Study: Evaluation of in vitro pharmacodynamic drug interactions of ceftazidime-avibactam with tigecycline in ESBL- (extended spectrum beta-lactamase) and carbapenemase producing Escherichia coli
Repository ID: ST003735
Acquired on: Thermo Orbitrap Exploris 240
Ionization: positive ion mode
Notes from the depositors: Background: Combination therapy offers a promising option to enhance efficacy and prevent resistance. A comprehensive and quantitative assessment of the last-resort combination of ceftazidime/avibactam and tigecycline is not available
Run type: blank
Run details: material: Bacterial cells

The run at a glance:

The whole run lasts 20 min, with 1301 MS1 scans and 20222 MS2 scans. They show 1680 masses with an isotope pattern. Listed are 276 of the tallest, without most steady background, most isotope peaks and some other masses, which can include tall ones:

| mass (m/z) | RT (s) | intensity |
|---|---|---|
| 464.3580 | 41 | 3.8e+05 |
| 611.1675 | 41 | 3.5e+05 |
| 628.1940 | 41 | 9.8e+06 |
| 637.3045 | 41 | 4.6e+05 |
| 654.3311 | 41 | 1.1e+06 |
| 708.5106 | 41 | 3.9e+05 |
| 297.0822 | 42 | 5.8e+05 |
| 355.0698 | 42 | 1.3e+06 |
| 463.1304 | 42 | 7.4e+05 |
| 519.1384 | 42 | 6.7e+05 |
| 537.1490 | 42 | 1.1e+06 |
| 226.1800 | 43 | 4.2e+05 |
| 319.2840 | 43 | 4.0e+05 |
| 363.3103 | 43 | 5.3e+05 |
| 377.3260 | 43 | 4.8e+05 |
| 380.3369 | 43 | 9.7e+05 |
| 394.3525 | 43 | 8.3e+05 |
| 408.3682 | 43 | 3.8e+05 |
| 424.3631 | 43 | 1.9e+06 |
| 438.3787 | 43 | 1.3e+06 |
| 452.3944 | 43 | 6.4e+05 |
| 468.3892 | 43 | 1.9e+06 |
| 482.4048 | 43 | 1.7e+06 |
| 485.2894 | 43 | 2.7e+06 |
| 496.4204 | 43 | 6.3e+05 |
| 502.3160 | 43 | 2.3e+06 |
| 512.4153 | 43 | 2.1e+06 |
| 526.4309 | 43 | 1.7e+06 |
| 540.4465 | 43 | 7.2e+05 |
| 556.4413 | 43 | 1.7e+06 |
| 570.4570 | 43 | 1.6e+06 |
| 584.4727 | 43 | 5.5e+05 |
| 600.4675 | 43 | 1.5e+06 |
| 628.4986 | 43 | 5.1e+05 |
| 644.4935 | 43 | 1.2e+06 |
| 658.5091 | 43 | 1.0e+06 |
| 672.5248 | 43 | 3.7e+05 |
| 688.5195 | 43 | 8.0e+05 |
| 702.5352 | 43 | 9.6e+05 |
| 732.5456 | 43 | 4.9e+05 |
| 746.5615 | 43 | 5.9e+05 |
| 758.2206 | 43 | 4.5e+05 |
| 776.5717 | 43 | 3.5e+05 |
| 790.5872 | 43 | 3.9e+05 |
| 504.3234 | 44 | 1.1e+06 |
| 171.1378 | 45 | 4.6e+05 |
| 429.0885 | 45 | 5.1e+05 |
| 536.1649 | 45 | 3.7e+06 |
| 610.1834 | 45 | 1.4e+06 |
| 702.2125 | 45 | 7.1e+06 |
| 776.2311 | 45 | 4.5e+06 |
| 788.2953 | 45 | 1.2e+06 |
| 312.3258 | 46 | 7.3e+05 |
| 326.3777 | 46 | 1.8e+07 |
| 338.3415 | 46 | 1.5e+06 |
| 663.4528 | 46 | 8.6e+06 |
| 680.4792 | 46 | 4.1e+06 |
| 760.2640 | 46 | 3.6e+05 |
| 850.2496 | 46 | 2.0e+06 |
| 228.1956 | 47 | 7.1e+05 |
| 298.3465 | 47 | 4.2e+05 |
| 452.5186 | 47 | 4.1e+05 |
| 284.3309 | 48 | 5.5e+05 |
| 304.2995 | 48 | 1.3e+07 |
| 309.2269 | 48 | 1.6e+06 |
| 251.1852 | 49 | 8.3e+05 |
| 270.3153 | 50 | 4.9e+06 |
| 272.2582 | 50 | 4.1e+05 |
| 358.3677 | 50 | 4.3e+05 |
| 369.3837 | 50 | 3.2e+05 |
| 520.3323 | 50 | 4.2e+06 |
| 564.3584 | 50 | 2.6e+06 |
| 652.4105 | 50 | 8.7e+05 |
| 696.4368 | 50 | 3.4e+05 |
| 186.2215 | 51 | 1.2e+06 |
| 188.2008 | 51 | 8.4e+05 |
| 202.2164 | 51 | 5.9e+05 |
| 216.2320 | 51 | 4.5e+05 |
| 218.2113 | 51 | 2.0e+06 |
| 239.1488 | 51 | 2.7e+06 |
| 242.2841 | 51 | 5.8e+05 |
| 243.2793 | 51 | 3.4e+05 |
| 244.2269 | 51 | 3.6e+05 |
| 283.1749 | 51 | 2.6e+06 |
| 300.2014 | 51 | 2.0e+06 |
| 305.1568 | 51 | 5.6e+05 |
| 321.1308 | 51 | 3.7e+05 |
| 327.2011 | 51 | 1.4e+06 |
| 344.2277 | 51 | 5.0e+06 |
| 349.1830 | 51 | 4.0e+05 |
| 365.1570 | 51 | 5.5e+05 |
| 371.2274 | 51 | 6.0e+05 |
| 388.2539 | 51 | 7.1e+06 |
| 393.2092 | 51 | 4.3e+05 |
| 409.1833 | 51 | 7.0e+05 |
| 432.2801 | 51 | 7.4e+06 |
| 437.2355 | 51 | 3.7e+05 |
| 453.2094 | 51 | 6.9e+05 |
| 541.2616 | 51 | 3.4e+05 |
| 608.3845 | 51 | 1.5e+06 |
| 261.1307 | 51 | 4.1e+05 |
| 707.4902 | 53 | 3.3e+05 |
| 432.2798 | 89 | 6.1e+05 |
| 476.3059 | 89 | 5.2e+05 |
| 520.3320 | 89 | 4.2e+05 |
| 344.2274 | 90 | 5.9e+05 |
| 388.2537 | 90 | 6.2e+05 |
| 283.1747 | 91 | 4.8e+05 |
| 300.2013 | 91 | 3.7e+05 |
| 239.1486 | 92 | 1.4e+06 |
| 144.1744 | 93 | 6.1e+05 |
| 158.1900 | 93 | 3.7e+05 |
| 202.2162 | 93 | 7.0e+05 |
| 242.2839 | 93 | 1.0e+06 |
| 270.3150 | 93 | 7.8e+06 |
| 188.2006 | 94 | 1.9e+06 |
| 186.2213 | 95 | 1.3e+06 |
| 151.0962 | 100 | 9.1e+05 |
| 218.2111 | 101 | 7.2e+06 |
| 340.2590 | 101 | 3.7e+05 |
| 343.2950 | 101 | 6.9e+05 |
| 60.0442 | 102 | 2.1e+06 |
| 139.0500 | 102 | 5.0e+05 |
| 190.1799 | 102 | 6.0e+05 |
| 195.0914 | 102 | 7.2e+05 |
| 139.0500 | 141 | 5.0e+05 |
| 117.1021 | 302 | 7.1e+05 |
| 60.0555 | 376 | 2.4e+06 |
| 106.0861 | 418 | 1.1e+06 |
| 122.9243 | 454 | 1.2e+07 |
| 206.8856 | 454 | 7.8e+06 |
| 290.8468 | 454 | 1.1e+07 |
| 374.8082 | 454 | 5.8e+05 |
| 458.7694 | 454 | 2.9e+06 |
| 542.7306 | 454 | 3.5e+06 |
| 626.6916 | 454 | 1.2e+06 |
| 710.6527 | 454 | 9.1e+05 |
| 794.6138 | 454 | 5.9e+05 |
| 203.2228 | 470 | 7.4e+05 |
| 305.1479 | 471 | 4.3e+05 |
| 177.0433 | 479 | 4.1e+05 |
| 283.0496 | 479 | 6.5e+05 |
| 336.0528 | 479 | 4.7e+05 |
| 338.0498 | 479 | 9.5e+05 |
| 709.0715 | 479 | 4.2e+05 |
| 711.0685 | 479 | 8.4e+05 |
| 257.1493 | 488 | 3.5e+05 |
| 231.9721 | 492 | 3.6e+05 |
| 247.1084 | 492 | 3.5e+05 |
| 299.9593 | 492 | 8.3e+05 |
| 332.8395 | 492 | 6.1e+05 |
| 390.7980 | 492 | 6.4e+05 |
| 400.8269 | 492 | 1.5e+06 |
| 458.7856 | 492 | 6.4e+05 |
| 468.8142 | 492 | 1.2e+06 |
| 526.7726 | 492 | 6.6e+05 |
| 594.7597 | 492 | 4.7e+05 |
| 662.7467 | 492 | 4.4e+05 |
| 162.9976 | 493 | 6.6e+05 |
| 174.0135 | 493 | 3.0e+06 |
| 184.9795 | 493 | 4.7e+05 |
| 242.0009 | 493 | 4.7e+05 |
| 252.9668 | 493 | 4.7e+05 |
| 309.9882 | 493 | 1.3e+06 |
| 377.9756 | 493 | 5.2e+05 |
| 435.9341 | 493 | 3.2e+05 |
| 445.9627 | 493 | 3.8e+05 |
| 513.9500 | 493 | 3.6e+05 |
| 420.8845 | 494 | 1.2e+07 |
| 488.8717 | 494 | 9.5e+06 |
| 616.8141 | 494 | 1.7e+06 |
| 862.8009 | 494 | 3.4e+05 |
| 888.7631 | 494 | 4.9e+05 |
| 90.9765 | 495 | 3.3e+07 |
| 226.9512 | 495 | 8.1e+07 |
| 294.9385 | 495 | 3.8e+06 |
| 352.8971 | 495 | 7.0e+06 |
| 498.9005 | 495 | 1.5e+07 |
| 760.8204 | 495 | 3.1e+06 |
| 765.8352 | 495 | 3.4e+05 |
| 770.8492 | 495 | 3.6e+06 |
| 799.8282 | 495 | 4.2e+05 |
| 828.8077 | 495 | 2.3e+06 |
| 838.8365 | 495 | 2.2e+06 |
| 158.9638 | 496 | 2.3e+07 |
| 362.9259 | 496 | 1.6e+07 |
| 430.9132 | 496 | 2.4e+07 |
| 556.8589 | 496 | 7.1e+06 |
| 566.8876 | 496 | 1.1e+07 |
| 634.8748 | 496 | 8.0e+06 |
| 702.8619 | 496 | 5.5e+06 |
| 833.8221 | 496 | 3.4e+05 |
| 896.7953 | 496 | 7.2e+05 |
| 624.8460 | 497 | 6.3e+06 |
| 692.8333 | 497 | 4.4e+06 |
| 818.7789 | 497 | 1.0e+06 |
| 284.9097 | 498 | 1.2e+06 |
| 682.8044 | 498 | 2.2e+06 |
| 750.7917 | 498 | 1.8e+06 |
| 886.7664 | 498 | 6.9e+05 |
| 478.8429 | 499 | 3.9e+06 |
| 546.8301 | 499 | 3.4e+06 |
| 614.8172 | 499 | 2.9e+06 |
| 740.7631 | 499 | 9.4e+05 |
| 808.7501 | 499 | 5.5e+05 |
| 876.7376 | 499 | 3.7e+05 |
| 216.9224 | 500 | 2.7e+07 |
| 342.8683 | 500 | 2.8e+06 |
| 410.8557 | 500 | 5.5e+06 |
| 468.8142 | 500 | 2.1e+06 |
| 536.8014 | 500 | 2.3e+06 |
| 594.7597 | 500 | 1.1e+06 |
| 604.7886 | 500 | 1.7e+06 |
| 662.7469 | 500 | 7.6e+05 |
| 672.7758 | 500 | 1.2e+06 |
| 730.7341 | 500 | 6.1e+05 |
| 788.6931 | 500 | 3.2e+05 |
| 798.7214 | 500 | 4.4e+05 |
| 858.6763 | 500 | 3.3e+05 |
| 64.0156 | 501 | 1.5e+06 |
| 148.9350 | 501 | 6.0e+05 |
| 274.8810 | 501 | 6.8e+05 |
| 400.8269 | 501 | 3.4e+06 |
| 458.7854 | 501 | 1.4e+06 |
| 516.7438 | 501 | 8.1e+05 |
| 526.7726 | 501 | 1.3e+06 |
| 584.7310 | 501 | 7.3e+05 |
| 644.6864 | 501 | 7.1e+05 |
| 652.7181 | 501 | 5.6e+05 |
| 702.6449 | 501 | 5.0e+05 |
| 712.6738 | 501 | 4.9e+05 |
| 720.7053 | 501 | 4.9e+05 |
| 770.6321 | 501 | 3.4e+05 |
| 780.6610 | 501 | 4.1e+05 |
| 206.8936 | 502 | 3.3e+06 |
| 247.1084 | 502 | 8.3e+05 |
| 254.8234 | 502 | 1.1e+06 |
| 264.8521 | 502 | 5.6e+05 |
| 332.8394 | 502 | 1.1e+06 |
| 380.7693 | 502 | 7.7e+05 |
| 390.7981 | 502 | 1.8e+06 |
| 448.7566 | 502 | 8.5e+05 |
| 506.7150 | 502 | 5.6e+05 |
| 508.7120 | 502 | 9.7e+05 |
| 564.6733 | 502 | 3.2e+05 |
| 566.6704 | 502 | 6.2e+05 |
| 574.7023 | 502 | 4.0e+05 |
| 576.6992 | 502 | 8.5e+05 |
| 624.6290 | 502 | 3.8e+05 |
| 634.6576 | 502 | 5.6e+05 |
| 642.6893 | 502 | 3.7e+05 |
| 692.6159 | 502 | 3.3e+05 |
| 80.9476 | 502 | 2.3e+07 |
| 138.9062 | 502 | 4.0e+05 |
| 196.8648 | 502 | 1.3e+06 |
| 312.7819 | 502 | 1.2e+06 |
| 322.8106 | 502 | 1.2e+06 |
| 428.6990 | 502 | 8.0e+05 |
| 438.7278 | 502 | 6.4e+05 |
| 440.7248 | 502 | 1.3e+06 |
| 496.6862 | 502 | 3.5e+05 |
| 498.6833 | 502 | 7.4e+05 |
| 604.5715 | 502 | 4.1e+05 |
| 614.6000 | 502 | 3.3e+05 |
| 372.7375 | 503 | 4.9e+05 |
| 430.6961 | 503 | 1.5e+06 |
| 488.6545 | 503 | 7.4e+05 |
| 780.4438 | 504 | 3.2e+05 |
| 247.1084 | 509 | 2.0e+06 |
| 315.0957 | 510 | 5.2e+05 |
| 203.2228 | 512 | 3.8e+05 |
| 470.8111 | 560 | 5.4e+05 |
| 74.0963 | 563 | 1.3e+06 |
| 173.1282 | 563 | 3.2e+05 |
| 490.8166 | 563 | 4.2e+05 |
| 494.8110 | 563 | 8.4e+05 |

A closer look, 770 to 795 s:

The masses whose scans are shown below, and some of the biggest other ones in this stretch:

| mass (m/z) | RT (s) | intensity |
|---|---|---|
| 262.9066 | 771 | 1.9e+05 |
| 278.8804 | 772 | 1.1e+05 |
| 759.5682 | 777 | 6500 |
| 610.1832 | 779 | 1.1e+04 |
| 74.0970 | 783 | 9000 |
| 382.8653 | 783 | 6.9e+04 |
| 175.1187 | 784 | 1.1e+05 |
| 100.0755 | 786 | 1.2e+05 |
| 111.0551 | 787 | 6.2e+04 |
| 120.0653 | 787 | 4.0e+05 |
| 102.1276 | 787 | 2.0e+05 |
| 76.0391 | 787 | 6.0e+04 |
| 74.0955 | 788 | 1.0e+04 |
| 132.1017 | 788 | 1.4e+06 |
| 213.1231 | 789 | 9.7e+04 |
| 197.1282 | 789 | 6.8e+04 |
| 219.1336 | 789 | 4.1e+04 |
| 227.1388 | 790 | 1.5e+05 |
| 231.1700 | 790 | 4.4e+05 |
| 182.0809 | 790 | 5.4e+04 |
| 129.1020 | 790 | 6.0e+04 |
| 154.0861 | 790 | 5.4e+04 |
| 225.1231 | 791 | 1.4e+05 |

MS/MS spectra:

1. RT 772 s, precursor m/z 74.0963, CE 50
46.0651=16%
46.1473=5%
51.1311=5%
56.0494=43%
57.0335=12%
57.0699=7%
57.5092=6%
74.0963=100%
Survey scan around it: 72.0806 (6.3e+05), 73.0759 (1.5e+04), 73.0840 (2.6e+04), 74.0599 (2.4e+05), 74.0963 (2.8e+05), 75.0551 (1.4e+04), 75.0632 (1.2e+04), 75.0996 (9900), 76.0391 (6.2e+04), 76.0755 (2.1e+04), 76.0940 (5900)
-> Likely formula C4H11N ([M+H]+, ion C4H12N+).

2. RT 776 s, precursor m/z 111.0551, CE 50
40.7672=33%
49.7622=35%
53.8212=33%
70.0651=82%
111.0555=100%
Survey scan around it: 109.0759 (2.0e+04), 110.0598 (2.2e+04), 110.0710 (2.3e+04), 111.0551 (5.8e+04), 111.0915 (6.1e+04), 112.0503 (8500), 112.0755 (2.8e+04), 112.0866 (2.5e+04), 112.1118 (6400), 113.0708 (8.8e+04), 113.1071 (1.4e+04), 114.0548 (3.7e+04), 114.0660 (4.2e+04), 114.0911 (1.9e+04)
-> The ion is C5H7N2O+. Possibly formed in the source. The spectrum may be mixed.

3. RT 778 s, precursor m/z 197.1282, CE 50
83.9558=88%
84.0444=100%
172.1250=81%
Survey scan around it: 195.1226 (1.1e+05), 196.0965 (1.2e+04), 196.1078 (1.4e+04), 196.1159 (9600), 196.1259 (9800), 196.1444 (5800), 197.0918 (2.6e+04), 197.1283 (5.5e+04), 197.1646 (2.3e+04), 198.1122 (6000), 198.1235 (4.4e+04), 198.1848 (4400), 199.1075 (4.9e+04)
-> Tentative composition C10H17N2O2+.

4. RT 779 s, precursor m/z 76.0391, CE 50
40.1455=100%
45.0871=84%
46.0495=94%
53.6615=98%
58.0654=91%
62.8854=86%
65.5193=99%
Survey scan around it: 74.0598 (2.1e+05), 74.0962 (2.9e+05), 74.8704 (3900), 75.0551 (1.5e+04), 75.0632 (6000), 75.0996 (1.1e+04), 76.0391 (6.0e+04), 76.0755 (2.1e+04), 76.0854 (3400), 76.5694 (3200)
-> Tentative composition C2H6NO2+. This scan alone may not settle the call. Much of the strong signal is not assigned to this ion.

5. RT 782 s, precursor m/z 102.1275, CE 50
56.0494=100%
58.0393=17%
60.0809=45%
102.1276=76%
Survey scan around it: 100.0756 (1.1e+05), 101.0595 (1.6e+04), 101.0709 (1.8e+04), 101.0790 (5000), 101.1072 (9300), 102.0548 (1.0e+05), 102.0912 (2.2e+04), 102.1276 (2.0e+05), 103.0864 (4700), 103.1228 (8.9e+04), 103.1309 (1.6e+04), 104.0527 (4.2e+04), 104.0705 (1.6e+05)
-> Likely formula C6H15N ([M+H]+, ion C6H16N+).

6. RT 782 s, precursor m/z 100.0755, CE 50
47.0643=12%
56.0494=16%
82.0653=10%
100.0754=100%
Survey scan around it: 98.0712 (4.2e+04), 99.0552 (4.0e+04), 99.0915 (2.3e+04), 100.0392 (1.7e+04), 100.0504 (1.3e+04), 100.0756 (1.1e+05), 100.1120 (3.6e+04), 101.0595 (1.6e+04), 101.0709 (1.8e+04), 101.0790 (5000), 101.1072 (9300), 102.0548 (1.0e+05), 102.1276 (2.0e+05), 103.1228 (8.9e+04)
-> The ion is C5H10NO+. (p = 0.99).
Fragment ions:
- m/z 56.0494 C3H6N+
- m/z 82.0653 C5H8N+
- m/z 100.0754 C5H10NO+ (precursor)

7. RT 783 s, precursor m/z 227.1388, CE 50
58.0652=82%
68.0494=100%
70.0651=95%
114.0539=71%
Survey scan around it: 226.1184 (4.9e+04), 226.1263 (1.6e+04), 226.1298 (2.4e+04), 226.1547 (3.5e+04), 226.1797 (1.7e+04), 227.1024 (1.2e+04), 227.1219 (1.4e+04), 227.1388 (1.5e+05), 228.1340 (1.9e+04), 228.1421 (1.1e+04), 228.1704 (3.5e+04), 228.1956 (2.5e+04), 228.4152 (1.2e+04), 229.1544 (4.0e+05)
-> The ion is C11H19N2O3+. (p = 0.96).
Fragment ions:
- m/z 58.0652 C3H8N+
- m/z 68.0494 C4H6N+
- m/z 70.0651 C4H8N+

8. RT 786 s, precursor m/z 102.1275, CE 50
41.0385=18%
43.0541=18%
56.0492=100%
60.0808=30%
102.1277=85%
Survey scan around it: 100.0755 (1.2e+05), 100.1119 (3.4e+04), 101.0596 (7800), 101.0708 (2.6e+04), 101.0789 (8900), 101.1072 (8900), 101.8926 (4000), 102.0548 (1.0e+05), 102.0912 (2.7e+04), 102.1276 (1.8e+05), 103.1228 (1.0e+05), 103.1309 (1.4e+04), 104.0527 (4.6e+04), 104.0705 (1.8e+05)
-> Likely formula C6H15N ([M+H]+, ion C6H16N+).

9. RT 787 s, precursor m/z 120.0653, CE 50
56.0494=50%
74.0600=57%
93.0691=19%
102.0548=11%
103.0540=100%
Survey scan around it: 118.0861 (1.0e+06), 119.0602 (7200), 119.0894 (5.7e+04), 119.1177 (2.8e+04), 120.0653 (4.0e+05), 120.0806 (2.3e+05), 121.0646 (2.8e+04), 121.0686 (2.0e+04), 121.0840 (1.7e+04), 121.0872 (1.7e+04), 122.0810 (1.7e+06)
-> The ion is C4H10NO3+.

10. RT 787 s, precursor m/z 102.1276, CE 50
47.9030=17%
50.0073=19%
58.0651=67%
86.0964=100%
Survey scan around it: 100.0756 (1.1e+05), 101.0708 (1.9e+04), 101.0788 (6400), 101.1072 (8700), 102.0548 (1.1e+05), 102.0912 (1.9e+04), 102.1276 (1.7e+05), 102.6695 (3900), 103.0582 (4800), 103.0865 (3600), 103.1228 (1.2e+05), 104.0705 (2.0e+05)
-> Likely formula C6H15N ([M+H]+, ion C6H16N+). (p = 0.73). Class: Organonitrogen compounds.
Fragment ions:
- m/z 58.0651 C3H8N+
- m/z 86.0964 C5H12N+
Possible structures for C6H15N [M+H]+ (probability):
- 1,3-Dimethylbutylamine, CC(C)CC(C)N 30%
- Triethylamine, CCN(CC)CC 15%
- N,N-dimethylbutylamine, CCCCN(C)C 9%
- something else 46%

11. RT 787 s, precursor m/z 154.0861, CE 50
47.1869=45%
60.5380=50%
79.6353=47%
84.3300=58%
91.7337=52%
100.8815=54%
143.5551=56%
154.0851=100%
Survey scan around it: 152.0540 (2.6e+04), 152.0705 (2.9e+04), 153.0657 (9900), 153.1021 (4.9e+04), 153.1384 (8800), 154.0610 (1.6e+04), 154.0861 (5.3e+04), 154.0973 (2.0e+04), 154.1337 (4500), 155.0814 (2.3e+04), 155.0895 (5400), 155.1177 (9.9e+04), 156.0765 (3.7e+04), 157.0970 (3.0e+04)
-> The ion is C8H12NO2+. This scan alone may not settle the call. Much of the strong signal is not assigned to this ion.

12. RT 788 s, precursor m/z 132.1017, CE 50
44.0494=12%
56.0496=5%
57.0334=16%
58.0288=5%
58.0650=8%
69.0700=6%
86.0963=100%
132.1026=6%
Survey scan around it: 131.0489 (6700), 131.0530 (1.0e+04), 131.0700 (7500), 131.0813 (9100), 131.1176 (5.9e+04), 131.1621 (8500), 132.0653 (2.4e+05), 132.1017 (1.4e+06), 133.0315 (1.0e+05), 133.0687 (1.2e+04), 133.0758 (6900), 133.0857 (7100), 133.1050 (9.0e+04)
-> [M+H]+ of C6H13NO2; probably Leucine, CC(C)CC(N)C(=O)O or a near isomer. (p = 0.83).
Fragment ions:
- m/z 44.0494 C2H6N+
- m/z 56.0496 C3H6N+
- m/z 57.0334 C3H5O+
- m/z 58.0288 C2H4NO+
- m/z 58.0650 C3H8N+
- m/z 69.0700 C5H9+
- m/z 86.0963 C5H12N+
- m/z 132.1026 C6H14NO2+ (precursor)

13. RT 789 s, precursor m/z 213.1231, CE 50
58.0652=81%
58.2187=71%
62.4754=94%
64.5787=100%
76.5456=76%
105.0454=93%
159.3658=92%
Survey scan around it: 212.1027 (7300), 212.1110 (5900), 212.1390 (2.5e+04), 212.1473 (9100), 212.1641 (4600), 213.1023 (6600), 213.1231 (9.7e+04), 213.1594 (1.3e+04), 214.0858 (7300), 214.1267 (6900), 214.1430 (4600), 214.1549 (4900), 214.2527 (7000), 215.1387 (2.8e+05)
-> The ion is C10H17N2O3+. This scan alone may not settle the call. Much of the strong signal is not assigned to this ion.

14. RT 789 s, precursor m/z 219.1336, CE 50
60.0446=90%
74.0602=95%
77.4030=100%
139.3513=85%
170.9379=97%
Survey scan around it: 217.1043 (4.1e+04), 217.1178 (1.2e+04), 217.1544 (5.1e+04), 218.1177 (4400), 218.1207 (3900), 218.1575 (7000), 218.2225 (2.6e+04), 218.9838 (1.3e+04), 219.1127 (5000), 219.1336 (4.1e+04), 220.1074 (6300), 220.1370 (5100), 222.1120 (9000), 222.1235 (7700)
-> Tentative composition C9H19N2O4+. Much of the strong signal is not assigned to this ion.

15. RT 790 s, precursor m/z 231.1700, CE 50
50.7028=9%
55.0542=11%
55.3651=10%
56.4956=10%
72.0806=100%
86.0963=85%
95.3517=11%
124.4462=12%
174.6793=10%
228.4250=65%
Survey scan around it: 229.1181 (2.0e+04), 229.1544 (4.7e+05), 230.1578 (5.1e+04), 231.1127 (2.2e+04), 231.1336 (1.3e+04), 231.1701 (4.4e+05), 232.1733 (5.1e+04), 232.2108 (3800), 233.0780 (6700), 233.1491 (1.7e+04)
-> Tentatively ValylIsoleucine, CCC(C)C(NC(=O)C(N)C(C)C)C(=O)O or a related isomer (C11H22N2O3, [M+H]+). (p = 0.55). Class: Carboxylic acids and derivatives.
Fragment ions:
- m/z 55.0542 C4H7+
- m/z 72.0806 C4H10N+
- m/z 86.0963 C5H12N+

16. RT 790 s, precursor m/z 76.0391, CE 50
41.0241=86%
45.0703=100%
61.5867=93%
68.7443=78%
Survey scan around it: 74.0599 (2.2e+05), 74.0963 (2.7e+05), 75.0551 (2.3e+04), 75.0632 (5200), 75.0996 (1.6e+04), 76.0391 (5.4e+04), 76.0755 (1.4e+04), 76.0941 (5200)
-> Tentative composition C2H6NO2+. This scan alone may not settle the call. Much of the strong signal is not assigned to this ion.

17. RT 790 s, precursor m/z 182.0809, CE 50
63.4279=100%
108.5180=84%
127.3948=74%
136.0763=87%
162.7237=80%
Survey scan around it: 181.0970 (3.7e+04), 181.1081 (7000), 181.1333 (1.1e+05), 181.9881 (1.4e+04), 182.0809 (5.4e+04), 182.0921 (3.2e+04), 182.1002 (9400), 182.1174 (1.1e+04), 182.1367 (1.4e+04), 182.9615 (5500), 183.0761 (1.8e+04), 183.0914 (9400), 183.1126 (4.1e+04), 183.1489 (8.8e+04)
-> The ion is C9H12NO3+. This scan alone may not settle the call. Much of the strong signal is not assigned to this ion. The spectrum may be mixed.

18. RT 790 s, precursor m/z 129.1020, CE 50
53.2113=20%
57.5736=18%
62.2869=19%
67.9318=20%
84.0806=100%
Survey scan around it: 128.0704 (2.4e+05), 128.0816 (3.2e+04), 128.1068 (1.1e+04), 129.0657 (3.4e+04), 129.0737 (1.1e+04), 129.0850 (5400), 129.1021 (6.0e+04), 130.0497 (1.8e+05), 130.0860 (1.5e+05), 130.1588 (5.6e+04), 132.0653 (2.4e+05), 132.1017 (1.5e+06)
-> Likely formula C6H12N2O ([M+H]+, ion C6H13N2O+). This scan alone may not settle the call. (p = 0.79).
Fragment ions:
- m/z 84.0806 C5H10N+
Possible structures for C6H12N2O [M+H]+ (probability):
- NC1CCCCNC1=O 31%
- something else 69%

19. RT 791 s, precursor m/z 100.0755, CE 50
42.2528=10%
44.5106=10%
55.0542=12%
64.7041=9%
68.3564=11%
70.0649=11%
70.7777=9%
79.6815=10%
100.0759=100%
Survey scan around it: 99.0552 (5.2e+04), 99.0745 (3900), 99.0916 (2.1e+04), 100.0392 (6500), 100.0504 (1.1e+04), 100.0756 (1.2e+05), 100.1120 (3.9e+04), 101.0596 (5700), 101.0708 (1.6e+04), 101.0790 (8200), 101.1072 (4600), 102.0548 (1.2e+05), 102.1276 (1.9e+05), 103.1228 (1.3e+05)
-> The ion is C5H10NO+. Possibly formed in the source.

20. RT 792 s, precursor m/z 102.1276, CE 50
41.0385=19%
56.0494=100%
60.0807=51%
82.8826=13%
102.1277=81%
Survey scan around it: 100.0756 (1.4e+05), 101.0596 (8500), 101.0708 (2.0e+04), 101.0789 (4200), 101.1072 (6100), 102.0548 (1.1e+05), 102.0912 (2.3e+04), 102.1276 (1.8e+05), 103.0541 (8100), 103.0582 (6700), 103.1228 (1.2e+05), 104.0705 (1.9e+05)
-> The ion is C6H16N+.

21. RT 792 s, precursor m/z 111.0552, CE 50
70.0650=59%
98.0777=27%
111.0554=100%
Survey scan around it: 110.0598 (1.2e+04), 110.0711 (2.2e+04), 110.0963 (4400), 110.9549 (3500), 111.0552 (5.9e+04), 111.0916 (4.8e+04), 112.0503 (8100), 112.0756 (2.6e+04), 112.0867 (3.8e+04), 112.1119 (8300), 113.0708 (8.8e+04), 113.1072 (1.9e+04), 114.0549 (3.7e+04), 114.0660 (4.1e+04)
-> The ion is C5H7N2O+. Possibly formed in the source.

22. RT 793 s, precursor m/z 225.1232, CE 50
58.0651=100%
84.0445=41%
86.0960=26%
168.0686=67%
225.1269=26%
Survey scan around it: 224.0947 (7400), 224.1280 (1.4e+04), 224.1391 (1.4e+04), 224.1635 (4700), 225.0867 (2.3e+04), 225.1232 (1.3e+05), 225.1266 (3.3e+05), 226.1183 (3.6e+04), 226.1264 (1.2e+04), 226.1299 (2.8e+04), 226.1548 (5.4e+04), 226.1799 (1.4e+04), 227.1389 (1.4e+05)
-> The ion is C11H17N2O3+. This scan alone may not settle the call. (p = 0.97) The spectrum may be mixed.
Fragment ions:
- m/z 58.0651 C3H8N+
- m/z 84.0445 C4H6NO+
- m/z 86.0960 C5H12N+

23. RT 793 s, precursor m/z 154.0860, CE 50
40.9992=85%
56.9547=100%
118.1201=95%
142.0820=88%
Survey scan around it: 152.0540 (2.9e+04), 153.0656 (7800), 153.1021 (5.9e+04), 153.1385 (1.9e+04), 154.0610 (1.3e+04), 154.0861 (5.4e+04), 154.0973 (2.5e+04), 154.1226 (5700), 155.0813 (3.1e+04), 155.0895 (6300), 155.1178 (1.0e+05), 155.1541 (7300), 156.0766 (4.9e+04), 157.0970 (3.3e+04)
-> Tentative composition C8H12NO2+. Much of the strong signal is not assigned to this ion.

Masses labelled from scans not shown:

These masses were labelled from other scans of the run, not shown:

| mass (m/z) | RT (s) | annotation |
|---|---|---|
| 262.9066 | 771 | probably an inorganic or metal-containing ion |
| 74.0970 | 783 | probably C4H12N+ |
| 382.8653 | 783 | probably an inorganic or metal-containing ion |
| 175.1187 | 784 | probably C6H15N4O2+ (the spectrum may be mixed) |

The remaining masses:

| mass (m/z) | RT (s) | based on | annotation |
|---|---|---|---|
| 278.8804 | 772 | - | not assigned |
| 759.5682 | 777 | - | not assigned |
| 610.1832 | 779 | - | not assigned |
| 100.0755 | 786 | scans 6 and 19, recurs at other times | C5H10NO+ (perhaps background, or a peak's tail) |
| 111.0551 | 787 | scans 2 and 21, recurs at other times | probably C5H7N2O+ (the spectrum may be mixed) (perhaps background, or a peak's tail) |
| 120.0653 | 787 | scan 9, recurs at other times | probably C4H10NO3+ (perhaps background, or a peak's tail) |
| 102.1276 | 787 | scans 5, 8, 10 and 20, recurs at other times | probably C6H15N [M+H]+ (perhaps background, or a peak's tail) |
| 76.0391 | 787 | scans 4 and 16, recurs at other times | tentatively C2H6NO2+ (the spectrum may be mixed) (perhaps background, or a peak's tail) |
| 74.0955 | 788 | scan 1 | probably C4H11N [M+H]+ |
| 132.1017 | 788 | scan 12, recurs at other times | likely Leucine or an isomer, C6H13NO2 [M+H]+ (perhaps background, or a peak's tail) |
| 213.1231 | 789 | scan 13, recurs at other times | probably C10H17N2O3+ (the spectrum may be mixed) (perhaps background, or a peak's tail) |
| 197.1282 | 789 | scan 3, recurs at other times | tentatively C10H17N2O2+ (perhaps background, or a peak's tail) |
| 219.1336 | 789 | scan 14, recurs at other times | tentatively C9H19N2O4+ (the spectrum may be mixed) (perhaps background, or a peak's tail) |
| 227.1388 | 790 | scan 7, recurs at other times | C11H19N2O3+ (perhaps background, or a peak's tail) |
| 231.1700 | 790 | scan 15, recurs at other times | tentatively ValylIsoleucine or an isomer, C11H22N2O3 [M+H]+ (perhaps background, or a peak's tail) |
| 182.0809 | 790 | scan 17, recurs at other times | probably C9H12NO3+ (the spectrum may be mixed) (perhaps background, or a peak's tail) |
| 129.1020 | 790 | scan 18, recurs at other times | probably C6H12N2O [M+H]+ (perhaps background, or a peak's tail) |
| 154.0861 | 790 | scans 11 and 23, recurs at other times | probably C8H12NO2+ (the spectrum may be mixed) (perhaps background, or a peak's tail) |
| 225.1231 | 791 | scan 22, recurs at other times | probably C11H17N2O3+ (the spectrum may be mixed) (perhaps background, or a peak's tail) |